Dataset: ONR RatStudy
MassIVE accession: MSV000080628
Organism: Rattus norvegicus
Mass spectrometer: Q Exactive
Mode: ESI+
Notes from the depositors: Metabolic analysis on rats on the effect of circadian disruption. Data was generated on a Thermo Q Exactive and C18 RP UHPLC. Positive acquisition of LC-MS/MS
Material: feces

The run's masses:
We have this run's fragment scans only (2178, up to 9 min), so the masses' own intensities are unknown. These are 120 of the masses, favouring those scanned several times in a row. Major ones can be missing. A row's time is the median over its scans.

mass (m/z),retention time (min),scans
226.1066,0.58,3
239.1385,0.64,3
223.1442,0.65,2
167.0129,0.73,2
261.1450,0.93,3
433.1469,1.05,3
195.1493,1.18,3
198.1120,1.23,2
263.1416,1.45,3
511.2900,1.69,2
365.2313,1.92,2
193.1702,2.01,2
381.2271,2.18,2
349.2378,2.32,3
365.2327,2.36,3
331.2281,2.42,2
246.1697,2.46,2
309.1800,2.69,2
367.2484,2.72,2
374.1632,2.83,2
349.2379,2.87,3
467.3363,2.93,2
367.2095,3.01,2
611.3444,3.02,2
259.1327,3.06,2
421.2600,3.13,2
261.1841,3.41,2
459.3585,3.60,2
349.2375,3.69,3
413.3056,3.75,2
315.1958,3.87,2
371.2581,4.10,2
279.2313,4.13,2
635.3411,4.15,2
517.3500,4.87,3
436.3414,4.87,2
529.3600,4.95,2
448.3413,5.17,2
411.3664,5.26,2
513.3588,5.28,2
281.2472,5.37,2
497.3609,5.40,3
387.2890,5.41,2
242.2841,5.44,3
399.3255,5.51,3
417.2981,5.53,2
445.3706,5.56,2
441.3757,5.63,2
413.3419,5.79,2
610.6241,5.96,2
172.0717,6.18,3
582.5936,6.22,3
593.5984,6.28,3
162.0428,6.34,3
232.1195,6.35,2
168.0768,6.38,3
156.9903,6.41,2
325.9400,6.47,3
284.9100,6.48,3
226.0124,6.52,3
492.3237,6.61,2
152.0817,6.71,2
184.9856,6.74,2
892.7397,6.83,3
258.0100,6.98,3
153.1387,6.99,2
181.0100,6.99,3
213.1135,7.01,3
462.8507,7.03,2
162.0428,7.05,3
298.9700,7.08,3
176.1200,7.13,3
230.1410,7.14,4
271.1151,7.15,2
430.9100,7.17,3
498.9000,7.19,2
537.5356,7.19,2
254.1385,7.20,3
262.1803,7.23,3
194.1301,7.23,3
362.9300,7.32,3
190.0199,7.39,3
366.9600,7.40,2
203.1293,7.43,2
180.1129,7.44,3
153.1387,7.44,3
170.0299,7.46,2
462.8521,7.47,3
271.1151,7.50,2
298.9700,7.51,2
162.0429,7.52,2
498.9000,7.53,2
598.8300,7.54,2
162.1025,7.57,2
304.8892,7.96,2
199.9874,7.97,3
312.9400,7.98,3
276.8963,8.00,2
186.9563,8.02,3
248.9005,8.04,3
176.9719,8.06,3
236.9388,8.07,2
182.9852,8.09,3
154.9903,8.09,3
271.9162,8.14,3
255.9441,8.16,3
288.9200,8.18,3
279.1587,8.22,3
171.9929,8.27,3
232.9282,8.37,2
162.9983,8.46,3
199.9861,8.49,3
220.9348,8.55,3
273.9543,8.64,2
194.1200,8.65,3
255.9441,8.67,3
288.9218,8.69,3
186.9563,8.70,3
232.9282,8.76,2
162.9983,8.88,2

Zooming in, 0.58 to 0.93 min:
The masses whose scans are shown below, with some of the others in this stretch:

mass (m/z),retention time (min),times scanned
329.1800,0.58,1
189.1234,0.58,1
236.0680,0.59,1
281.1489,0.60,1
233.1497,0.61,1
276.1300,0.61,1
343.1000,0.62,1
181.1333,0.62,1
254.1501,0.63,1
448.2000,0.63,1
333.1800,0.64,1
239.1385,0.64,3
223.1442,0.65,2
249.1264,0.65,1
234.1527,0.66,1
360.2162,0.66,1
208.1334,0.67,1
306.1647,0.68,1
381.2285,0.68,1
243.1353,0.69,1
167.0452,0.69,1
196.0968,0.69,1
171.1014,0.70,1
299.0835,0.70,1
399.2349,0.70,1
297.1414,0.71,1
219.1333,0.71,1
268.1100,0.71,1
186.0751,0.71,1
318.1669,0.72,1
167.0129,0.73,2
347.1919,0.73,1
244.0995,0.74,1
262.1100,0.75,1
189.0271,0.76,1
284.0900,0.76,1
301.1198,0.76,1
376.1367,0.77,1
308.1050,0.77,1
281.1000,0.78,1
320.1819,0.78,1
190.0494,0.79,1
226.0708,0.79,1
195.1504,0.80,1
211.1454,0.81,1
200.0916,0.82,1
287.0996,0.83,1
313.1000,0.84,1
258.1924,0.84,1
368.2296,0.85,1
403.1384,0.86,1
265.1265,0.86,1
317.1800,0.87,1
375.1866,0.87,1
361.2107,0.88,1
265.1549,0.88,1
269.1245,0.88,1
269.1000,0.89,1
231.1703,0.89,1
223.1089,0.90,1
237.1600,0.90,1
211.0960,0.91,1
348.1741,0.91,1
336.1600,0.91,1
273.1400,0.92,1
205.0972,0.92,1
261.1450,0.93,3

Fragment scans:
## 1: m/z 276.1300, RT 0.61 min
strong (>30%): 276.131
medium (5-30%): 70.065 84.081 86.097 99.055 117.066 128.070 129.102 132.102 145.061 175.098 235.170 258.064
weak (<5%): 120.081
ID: Tentative composition C12H19N3NaO3+. This ion alone may not settle the call.
Peaks:
- 276.131: C12H19N3NaO3+ precursor
- 145.061: C5H9N2O3+
- 132.102: C6H14NO2+
- 129.102: C6H13N2O+
- 128.070: C6H10NO2+
- 120.081: C8H10N+
- 117.066: C4H9N2O2+
- 99.055: C4H7N2O+
- 86.097: C5H12N+
- 84.081: C5H10N+
- 70.065: C4H8N+

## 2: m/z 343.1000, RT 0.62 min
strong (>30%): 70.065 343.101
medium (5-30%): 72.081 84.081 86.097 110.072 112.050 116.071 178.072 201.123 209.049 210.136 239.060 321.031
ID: Small ions: 116.071 C5H10NO2+, 86.097 C5H12N+, 84.081 C5H10N+, 72.081 C4H10N+, 70.065 C4H8N+. Commonly read as 86.097 (leucine or isoleucine immonium), 84.081 (lysine or pipecolate immonium), 70.065 (proline immonium), though other structures fit.

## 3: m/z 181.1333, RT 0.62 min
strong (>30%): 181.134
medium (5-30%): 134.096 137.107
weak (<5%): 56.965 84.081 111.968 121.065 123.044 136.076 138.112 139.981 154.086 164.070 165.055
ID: Tentative composition C10H17N2O+.
Peaks:
- 181.134: C10H17N2O+ precursor
- 137.107: C8H13N2+
- 136.076: C8H10NO+
- 134.096: C9H12N+
- 121.065: C8H9O+
- 84.081: C5H10N+

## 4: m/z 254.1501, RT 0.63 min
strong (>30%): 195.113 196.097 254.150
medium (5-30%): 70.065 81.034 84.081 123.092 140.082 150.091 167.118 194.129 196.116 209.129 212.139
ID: Likely formula C12H19N3O3 ([M+H]+, ion C12H20N3O3+).
Peaks:
- 254.150: C12H20N3O3+ precursor
- 212.139: C10H18N3O2+
- 209.129: C11H17N2O2+
- 196.097: C10H14NO3+
- 195.113: C10H15N2O2+
- 194.129: C10H16N3O+
- 167.118: C9H15N2O+
- 150.091: C9H12NO+
- 140.082: C6H10N3O+
- 123.092: C7H11N2+
- 84.081: C5H10N+
- 81.034: C5H5O+
- 70.065: C4H8N+

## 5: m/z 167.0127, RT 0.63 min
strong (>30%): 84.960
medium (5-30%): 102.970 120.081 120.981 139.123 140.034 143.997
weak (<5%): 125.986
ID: Likely calcium adduct ion: CaC5H7N2O2+.

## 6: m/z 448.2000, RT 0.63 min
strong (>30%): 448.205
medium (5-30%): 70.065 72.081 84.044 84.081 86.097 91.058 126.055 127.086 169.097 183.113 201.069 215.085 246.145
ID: Small ions: 86.097 C5H12N+, 84.081 C5H10N+, 84.044 C4H6NO+, 72.081 C4H10N+, 70.065 C4H8N+. Commonly read as 86.097 (leucine or isoleucine immonium), 84.081 (lysine or pipecolate immonium), 84.044 (glutamate or glutamine fragment), though other structures fit.

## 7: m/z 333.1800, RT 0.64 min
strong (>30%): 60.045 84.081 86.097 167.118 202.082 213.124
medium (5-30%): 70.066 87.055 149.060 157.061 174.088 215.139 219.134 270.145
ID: Tentative composition C18H25N2O4+.
Peaks:
- 219.134: C9H19N2O4+
- 215.139: C10H19N2O3+
- 213.124: C10H17N2O3+
- 167.118: C9H15N2O+
- 157.061: C6H9N2O3+
- 149.060: C9H9O2+
- 87.055: C3H7N2O+
- 86.097: C5H12N+
- 84.081: C5H10N+
- 70.066: C4H8N+
- 60.045: C2H6NO+

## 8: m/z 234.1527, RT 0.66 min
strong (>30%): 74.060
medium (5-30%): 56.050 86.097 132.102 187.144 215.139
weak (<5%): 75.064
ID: [M+H]+ of C10H20N2O4; a weak lead is Ile-Thr, CCC(C)C(N)C(=O)NC(C(=O)O)C(C)O or something close to it. What was isolated is the M+1 isotope of that ion.

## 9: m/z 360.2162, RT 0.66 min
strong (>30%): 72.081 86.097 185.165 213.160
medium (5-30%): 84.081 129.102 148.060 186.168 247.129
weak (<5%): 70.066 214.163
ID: [M+H]+ of C16H29N3O6; a weak lead is Leu-Val-Glu, CC(C)CC(N)C(=O)NC(C(=O)NC(CCC(=O)O)C(=O)O)C(C)C or something close to it.
Structure candidates for C16H29N3O6 [M+H]+, most likely first:
- Leu-Val-Glu, CC(C)CC(N)C(=O)NC(C(=O)NC(CCC(=O)O)C(=O)O)C(C)C 0.08
- Val-Leu-Glu, CC(C)CC(NC(=O)C(N)C(C)C)C(=O)NC(CCC(=O)O)C(=O)O 0.06
- other 0.86
Peaks:
- 247.129: C10H19N2O5+
- 213.160: C11H21N2O2+
- 185.165: C10H21N2O+
- 148.060: C5H10NO4+
- 129.102: C6H13N2O+
- 86.097: C5H12N+
- 84.081: C5H10N+
- 72.081: C4H10N+
- 70.066: C4H8N+

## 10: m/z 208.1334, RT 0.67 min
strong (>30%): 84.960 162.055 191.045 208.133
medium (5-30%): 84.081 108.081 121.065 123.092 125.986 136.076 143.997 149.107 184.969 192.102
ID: Tentative composition C12H18NO2+. This spectrum alone may not be enough to confirm it. Much of the strong signal is not assigned to this ion.

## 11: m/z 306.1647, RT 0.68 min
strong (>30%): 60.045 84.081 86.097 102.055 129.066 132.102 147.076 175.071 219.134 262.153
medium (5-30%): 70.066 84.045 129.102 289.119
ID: Likely formula C12H23N3O6 ([M+H]+, ion C12H24N3O6+).
Structure candidates for C12H23N3O6 [M+H]+, most likely first:
- Ser-Ser-Ile, CCC(C)C(NC(=O)C(CO)NC(=O)C(N)CO)C(=O)O 0.11
- other 0.89
Peaks:
- 219.134: C9H19N2O4+
- 175.071: C6H11N2O4+
- 147.076: C5H11N2O3+
- 132.102: C6H14NO2+
- 129.102: C6H13N2O+
- 129.066: C5H9N2O2+
- 102.055: C4H8NO2+
- 86.097: C5H12N+
- 84.081: C5H10N+
- 84.045: C4H6NO+
- 70.066: C4H8N+
- 60.045: C2H6NO+

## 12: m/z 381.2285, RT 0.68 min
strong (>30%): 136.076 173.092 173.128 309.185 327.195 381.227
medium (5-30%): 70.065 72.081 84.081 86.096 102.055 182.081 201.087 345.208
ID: Candidate ion formulas, none certain: C22H29N4O2+, score 0.42. Mass differences fit 2 H2O to 345.208, 3 H2O to 327.195. Small ions: 102.055 C4H8NO2+, 86.096 C5H12N+, 84.081 C5H10N+, 72.081 C4H10N+, 70.065 C4H8N+. Commonly read as 86.096 (leucine or isoleucine immonium), 84.081 (lysine or pipecolate immonium), 70.065 (proline immonium), though other structures fit.

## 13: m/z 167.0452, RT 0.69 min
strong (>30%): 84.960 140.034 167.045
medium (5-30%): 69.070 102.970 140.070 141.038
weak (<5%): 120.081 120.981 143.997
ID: Likely formula C7H6N2O3 ([M+H]+, ion C7H7N2O3+).

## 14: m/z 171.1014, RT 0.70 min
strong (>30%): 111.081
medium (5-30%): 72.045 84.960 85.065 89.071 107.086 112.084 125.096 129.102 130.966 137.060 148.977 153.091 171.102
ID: Candidate ion formulas, none certain: C9H15O3+, score 0.83. Assuming C9H15O3+: assigned ions: 153.091 C9H13O2+, 137.060 C8H9O2+, 125.096 C8H13O+, 111.081 C7H11O+, 107.086 C8H11+, 85.065 C5H9O+. Mass differences fit H2O to 153.091, C2H4O2 to 111.081, CH2O2 + H2O to 107.086.

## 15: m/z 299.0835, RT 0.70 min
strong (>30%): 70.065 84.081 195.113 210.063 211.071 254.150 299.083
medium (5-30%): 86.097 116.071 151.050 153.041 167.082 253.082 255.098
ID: Small ions: 116.071 C5H10NO2+, 86.097 C5H12N+, 84.081 C5H10N+, 70.065 C4H8N+. Commonly read as 86.097 (leucine or isoleucine immonium), 84.081 (lysine or pipecolate immonium), 70.065 (proline immonium), though other structures fit.

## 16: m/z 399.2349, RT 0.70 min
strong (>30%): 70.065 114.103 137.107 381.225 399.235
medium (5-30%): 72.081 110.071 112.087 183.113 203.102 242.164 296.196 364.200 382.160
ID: Tentative composition C17H31N6O5+. This spectrum alone may not be enough to confirm it.
Peaks:
- 399.235: C17H31N6O5+ precursor
- 381.225: C17H29N6O4+
- 364.200: C17H26N5O4+
- 296.196: C15H26N3O3+
- 242.164: C15H20N3+
- 203.102: C8H15N2O4+
- 183.113: C9H15N2O2+
- 137.107: C8H13N2+
- 114.103: C5H12N3+
- 112.087: C5H10N3+
- 110.071: C5H8N3+
- 72.081: C4H10N+
- 70.065: C4H8N+

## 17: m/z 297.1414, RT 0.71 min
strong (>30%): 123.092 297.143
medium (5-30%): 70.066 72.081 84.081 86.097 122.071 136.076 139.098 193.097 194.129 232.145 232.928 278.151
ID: Small ions: 123.092 C7H11N2+, 86.097 C5H12N+, 84.081 C5H10N+, 72.081 C4H10N+, 70.066 C4H8N+. Commonly read as 86.097 (leucine or isoleucine immonium), 84.081 (lysine or pipecolate immonium), 70.066 (proline immonium), though other structures fit.

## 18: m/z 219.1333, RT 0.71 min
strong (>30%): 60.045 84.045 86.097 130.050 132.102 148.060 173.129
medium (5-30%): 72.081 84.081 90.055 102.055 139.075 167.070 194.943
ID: The ion is C9H19N2O4+.
Peaks:
- 173.129: C8H17N2O2+
- 148.060: C5H10NO4+
- 139.075: C8H11O2+
- 132.102: C6H14NO2+
- 130.050: C5H8NO3+
- 102.055: C4H8NO2+
- 90.055: C3H8NO2+
- 86.097: C5H12N+
- 84.081: C5H10N+
- 84.045: C4H6NO+
- 72.081: C4H10N+
- 60.045: C2H6NO+

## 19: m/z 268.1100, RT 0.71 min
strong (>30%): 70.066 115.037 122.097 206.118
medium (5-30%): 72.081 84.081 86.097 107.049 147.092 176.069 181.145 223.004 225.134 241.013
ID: Small ions: 147.092 C9H11N2+, 122.097 C8H12N+, 86.097 C5H12N+, 84.081 C5H10N+, 72.081 C4H10N+, 70.066 C4H8N+. Commonly read as 86.097 (leucine or isoleucine immonium), 70.066 (proline immonium), though other structures fit.

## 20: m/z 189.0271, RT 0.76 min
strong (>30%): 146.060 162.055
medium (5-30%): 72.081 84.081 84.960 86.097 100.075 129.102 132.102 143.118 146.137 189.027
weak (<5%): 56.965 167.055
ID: Appears at about the same time as scan 13, and the two masses fit one molecule, C7H6N2O3, as [M+H]+ there and [M+Na]+ here. That would make the ion C7H6N2NaO3+.

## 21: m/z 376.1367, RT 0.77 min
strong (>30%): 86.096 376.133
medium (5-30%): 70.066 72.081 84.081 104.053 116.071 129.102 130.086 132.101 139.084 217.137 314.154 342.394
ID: Small ions: 116.071 C5H10NO2+, 86.096 C5H12N+, 84.081 C5H10N+, 72.081 C4H10N+, 70.066 C4H8N+. Commonly read as 86.096 (leucine or isoleucine immonium), 84.081 (lysine or pipecolate immonium), 70.066 (proline immonium), though other structures fit.

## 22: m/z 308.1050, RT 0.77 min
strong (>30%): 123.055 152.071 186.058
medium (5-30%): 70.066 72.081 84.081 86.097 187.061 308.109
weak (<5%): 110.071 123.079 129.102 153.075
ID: Candidate ion formulas, none certain: C14H18N3O3S+, score 0.30. Small ions: 86.097 C5H12N+, 84.081 C5H10N+, 72.081 C4H10N+, 70.066 C4H8N+. Commonly read as 84.081 (lysine or pipecolate immonium), though other structures fit.

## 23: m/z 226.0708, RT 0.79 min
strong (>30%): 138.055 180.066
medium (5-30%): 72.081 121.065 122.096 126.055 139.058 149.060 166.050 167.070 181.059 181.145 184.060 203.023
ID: Likely formula C10H11NO5 ([M+H]+, ion C10H12NO5+).
Peaks:
- 184.060: C8H10NO4+
- 180.066: C9H10NO3+
- 167.070: C9H11O3+
- 166.050: C8H8NO3+
- 149.060: C9H9O2+
- 138.055: C7H8NO2+
- 126.055: C6H8NO2+
- 121.065: C8H9O+

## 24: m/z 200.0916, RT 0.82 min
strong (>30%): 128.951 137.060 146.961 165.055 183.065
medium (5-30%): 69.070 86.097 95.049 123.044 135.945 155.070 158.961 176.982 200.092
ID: The ion is C9H14NO4+.
Peaks:
- 200.092: C9H14NO4+ precursor
- 183.065: C9H11O4+
- 165.055: C9H9O3+
- 155.070: C8H11O3+
- 137.060: C8H9O2+
- 123.044: C7H7O2+
- 95.049: C6H7O+
- 69.070: C5H9+

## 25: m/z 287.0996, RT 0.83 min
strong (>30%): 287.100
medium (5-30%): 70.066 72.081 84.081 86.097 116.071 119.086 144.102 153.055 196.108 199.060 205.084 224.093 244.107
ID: Small ions: 119.086 C9H11+, 116.071 C5H10NO2+, 86.097 C5H12N+, 84.081 C5H10N+, 72.081 C4H10N+, 70.066 C4H8N+. Commonly read as 86.097 (leucine or isoleucine immonium), 84.081 (lysine or pipecolate immonium), 70.066 (proline immonium), though other structures fit.

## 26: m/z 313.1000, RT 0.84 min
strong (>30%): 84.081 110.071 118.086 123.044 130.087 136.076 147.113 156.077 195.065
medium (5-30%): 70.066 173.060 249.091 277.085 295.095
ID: Small ions: 118.086 C5H12NO2+, 84.081 C5H10N+, 70.066 C4H8N+. Commonly read as 84.081 (lysine or pipecolate immonium), 70.066 (proline immonium), though other structures fit.

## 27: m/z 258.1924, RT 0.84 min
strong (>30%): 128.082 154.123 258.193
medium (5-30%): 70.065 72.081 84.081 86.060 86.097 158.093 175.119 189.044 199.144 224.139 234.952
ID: Likely formula C11H23N5O2 ([M+H]+, ion C11H24N5O2+).
Structure candidates for C11H23N5O2 [M+H]+, most likely first:
- CC(C)CC(NC(=O)CCCN=C(N)N)C(N)=O (in silico) 0.08
- CCC(C)C(NC(=O)CCCN=C(N)N)C(N)=O (in silico) 0.07
- other 0.85
Peaks:
- 258.193: C11H24N5O2+ precursor
- 199.144: C10H19N2O2+
- 175.119: C6H15N4O2+
- 158.093: C6H12N3O2+
- 154.123: C9H16NO+
- 128.082: C5H10N3O+
- 86.097: C5H12N+
- 86.060: C4H8NO+
- 84.081: C5H10N+
- 72.081: C4H10N+
- 70.065: C4H8N+

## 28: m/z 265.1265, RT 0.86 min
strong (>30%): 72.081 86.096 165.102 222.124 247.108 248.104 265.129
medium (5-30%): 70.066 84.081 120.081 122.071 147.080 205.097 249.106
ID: Small ions: 86.096 C5H12N+, 84.081 C5H10N+, 72.081 C4H10N+, 70.066 C4H8N+. Commonly read as 86.096 (leucine or isoleucine immonium), 84.081 (lysine or pipecolate immonium), 70.066 (proline immonium), though other structures fit.

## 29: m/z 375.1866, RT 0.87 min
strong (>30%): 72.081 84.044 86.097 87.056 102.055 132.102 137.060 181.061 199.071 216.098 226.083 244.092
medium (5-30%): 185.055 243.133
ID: Likely formula C15H26N4O7 ([M+H]+, ion C15H27N4O7+).
Structure candidates for C15H26N4O7 [M+H]+, most likely first:
- Asn-Glu-Ile, CCC(C)C(NC(=O)C(CCC(=O)O)NC(=O)C(N)CC(N)=O)C(=O)O 0.07
- Asn-Glu-Leu, CC(C)CC(NC(=O)C(CCC(=O)O)NC(=O)C(N)CC(N)=O)C(=O)O 0.06
- other 0.87
Peaks:
- 244.092: C9H14N3O5+
- 243.133: C11H19N2O4+
- 226.083: C9H12N3O4+
- 216.098: C8H14N3O4+
- 199.071: C8H11N2O4+
- 185.055: C7H9N2O4+
- 181.061: C8H9N2O3+
- 137.060: C8H9O2+
- 132.102: C6H14NO2+
- 102.055: C4H8NO2+
- 87.056: C3H7N2O+
- 86.097: C5H12N+
- 84.044: C4H6NO+
- 72.081: C4H10N+

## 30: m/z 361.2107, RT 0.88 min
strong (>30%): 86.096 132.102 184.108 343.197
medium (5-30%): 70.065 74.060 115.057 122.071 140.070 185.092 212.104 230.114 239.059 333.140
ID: Likely formula C15H28N4O6 ([M+H]+, ion C15H29N4O6+).
Peaks:
- 343.197: C15H27N4O5+
- 230.114: C9H16N3O4+
- 212.104: C9H14N3O3+
- 185.092: C8H13N2O3+
- 184.108: C8H14N3O2+
- 140.070: C7H10NO2+
- 132.102: C6H14NO2+
- 122.071: C6H8N3+
- 86.096: C5H12N+
- 74.060: C3H8NO+
- 70.065: C4H8N+

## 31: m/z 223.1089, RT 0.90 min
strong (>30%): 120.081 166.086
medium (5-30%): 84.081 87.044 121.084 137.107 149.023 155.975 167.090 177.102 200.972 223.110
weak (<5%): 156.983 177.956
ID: Likely formula C11H14N2O3 ([M+H]+, ion C11H15N2O3+).
Structure candidates for C11H14N2O3 [M+H]+, most likely first:
- Glycyl-phenylalanine, NCC(=O)NC(Cc1ccccc1)C(=O)O 0.11
- other 0.89
Peaks:
- 223.110: C11H15N2O3+ precursor
- 177.102: C10H13N2O+
- 166.086: C9H12NO2+
- 149.023: C8H5O3+
- 137.107: C8H13N2+
- 120.081: C8H10N+
- 87.044: C4H7O2+
- 84.081: C5H10N+

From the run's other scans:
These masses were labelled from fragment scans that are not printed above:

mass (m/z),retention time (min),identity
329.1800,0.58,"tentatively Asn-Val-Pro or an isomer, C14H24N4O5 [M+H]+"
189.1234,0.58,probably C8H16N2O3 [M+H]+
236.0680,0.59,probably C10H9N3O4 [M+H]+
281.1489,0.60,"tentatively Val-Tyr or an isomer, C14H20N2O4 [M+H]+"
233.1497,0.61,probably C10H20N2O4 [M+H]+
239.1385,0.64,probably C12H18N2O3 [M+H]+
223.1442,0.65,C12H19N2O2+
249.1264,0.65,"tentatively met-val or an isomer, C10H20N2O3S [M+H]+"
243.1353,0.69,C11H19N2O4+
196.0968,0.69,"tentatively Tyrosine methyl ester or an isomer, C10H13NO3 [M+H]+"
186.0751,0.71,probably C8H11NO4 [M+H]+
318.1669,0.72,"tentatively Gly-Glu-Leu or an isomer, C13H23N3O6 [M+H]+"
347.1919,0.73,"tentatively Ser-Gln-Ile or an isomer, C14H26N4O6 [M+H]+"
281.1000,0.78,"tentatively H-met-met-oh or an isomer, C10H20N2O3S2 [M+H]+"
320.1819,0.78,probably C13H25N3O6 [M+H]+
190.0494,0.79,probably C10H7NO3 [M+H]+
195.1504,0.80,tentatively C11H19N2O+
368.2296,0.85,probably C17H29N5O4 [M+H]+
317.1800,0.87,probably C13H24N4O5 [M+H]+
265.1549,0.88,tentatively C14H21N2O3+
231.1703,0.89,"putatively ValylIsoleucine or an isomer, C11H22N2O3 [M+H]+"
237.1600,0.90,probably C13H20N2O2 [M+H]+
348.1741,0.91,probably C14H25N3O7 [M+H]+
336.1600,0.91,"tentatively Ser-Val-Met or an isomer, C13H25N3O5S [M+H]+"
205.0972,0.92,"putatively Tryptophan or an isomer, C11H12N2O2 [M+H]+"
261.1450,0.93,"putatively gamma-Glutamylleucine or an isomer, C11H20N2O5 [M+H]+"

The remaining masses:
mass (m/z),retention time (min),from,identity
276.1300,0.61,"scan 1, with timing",probably [M+Na]+ of the molecule that gives 254.1501 (C12H19N3O3)
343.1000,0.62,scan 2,unknown
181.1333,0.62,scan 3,tentatively C10H17N2O+
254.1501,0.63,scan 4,probably C12H19N3O3 [M+H]+
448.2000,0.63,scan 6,unknown
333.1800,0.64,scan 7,tentatively C18H25N2O4+
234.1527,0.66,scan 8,perhaps an isotope peak of C10H21N2O4+
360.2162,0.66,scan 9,"tentatively Leu-Val-Glu or an isomer, C16H29N3O6 [M+H]+"
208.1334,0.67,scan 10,tentatively C12H18NO2+ (the spectrum may be mixed)
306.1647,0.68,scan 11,probably C12H23N3O6 [M+H]+
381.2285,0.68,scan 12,unknown
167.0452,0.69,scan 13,probably C7H6N2O3 [M+H]+
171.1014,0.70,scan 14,unknown
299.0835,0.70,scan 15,unknown
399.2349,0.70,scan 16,tentatively C17H31N6O5+
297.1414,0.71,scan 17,unknown
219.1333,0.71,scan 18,C9H19N2O4+
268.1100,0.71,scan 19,unknown
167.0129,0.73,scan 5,probably a calcium adduct ion
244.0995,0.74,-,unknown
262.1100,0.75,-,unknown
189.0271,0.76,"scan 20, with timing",probably [M+Na]+ of the molecule that gives 167.0452 (C7H6N2O3)
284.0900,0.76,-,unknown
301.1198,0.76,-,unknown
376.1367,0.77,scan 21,unknown
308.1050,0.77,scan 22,unknown
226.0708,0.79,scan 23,probably C10H11NO5 [M+H]+
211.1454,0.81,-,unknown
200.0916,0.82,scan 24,C9H14NO4+
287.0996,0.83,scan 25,unknown
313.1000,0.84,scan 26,unknown
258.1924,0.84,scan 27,probably C11H23N5O2 [M+H]+
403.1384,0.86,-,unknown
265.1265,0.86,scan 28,unknown
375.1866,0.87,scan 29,probably C15H26N4O7 [M+H]+
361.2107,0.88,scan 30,probably C15H28N4O6 [M+H]+
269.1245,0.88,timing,probably [M+K]+ of the molecule that gives 231.1703 (putatively ValylIsoleucine or an isomer)
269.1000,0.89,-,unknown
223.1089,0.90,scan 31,probably C11H14N2O3 [M+H]+
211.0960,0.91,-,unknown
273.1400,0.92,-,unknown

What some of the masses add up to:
- At 0.63 min, 2 masses probably come from one molecule, C12H19N3O3: 254.1501 [M+H]+ and 276.1300 [M+Na]+.
- At 0.69 min, 2 masses probably come from one molecule, C7H6N2O3: 167.0452 [M+H]+ and 189.0271 [M+Na]+.
- At 0.89 min, 2 masses probably come from one molecule, putatively ValylIsoleucine or an isomer (C11H22N2O3): 231.1703 [M+H]+ and 269.1245 [M+K]+.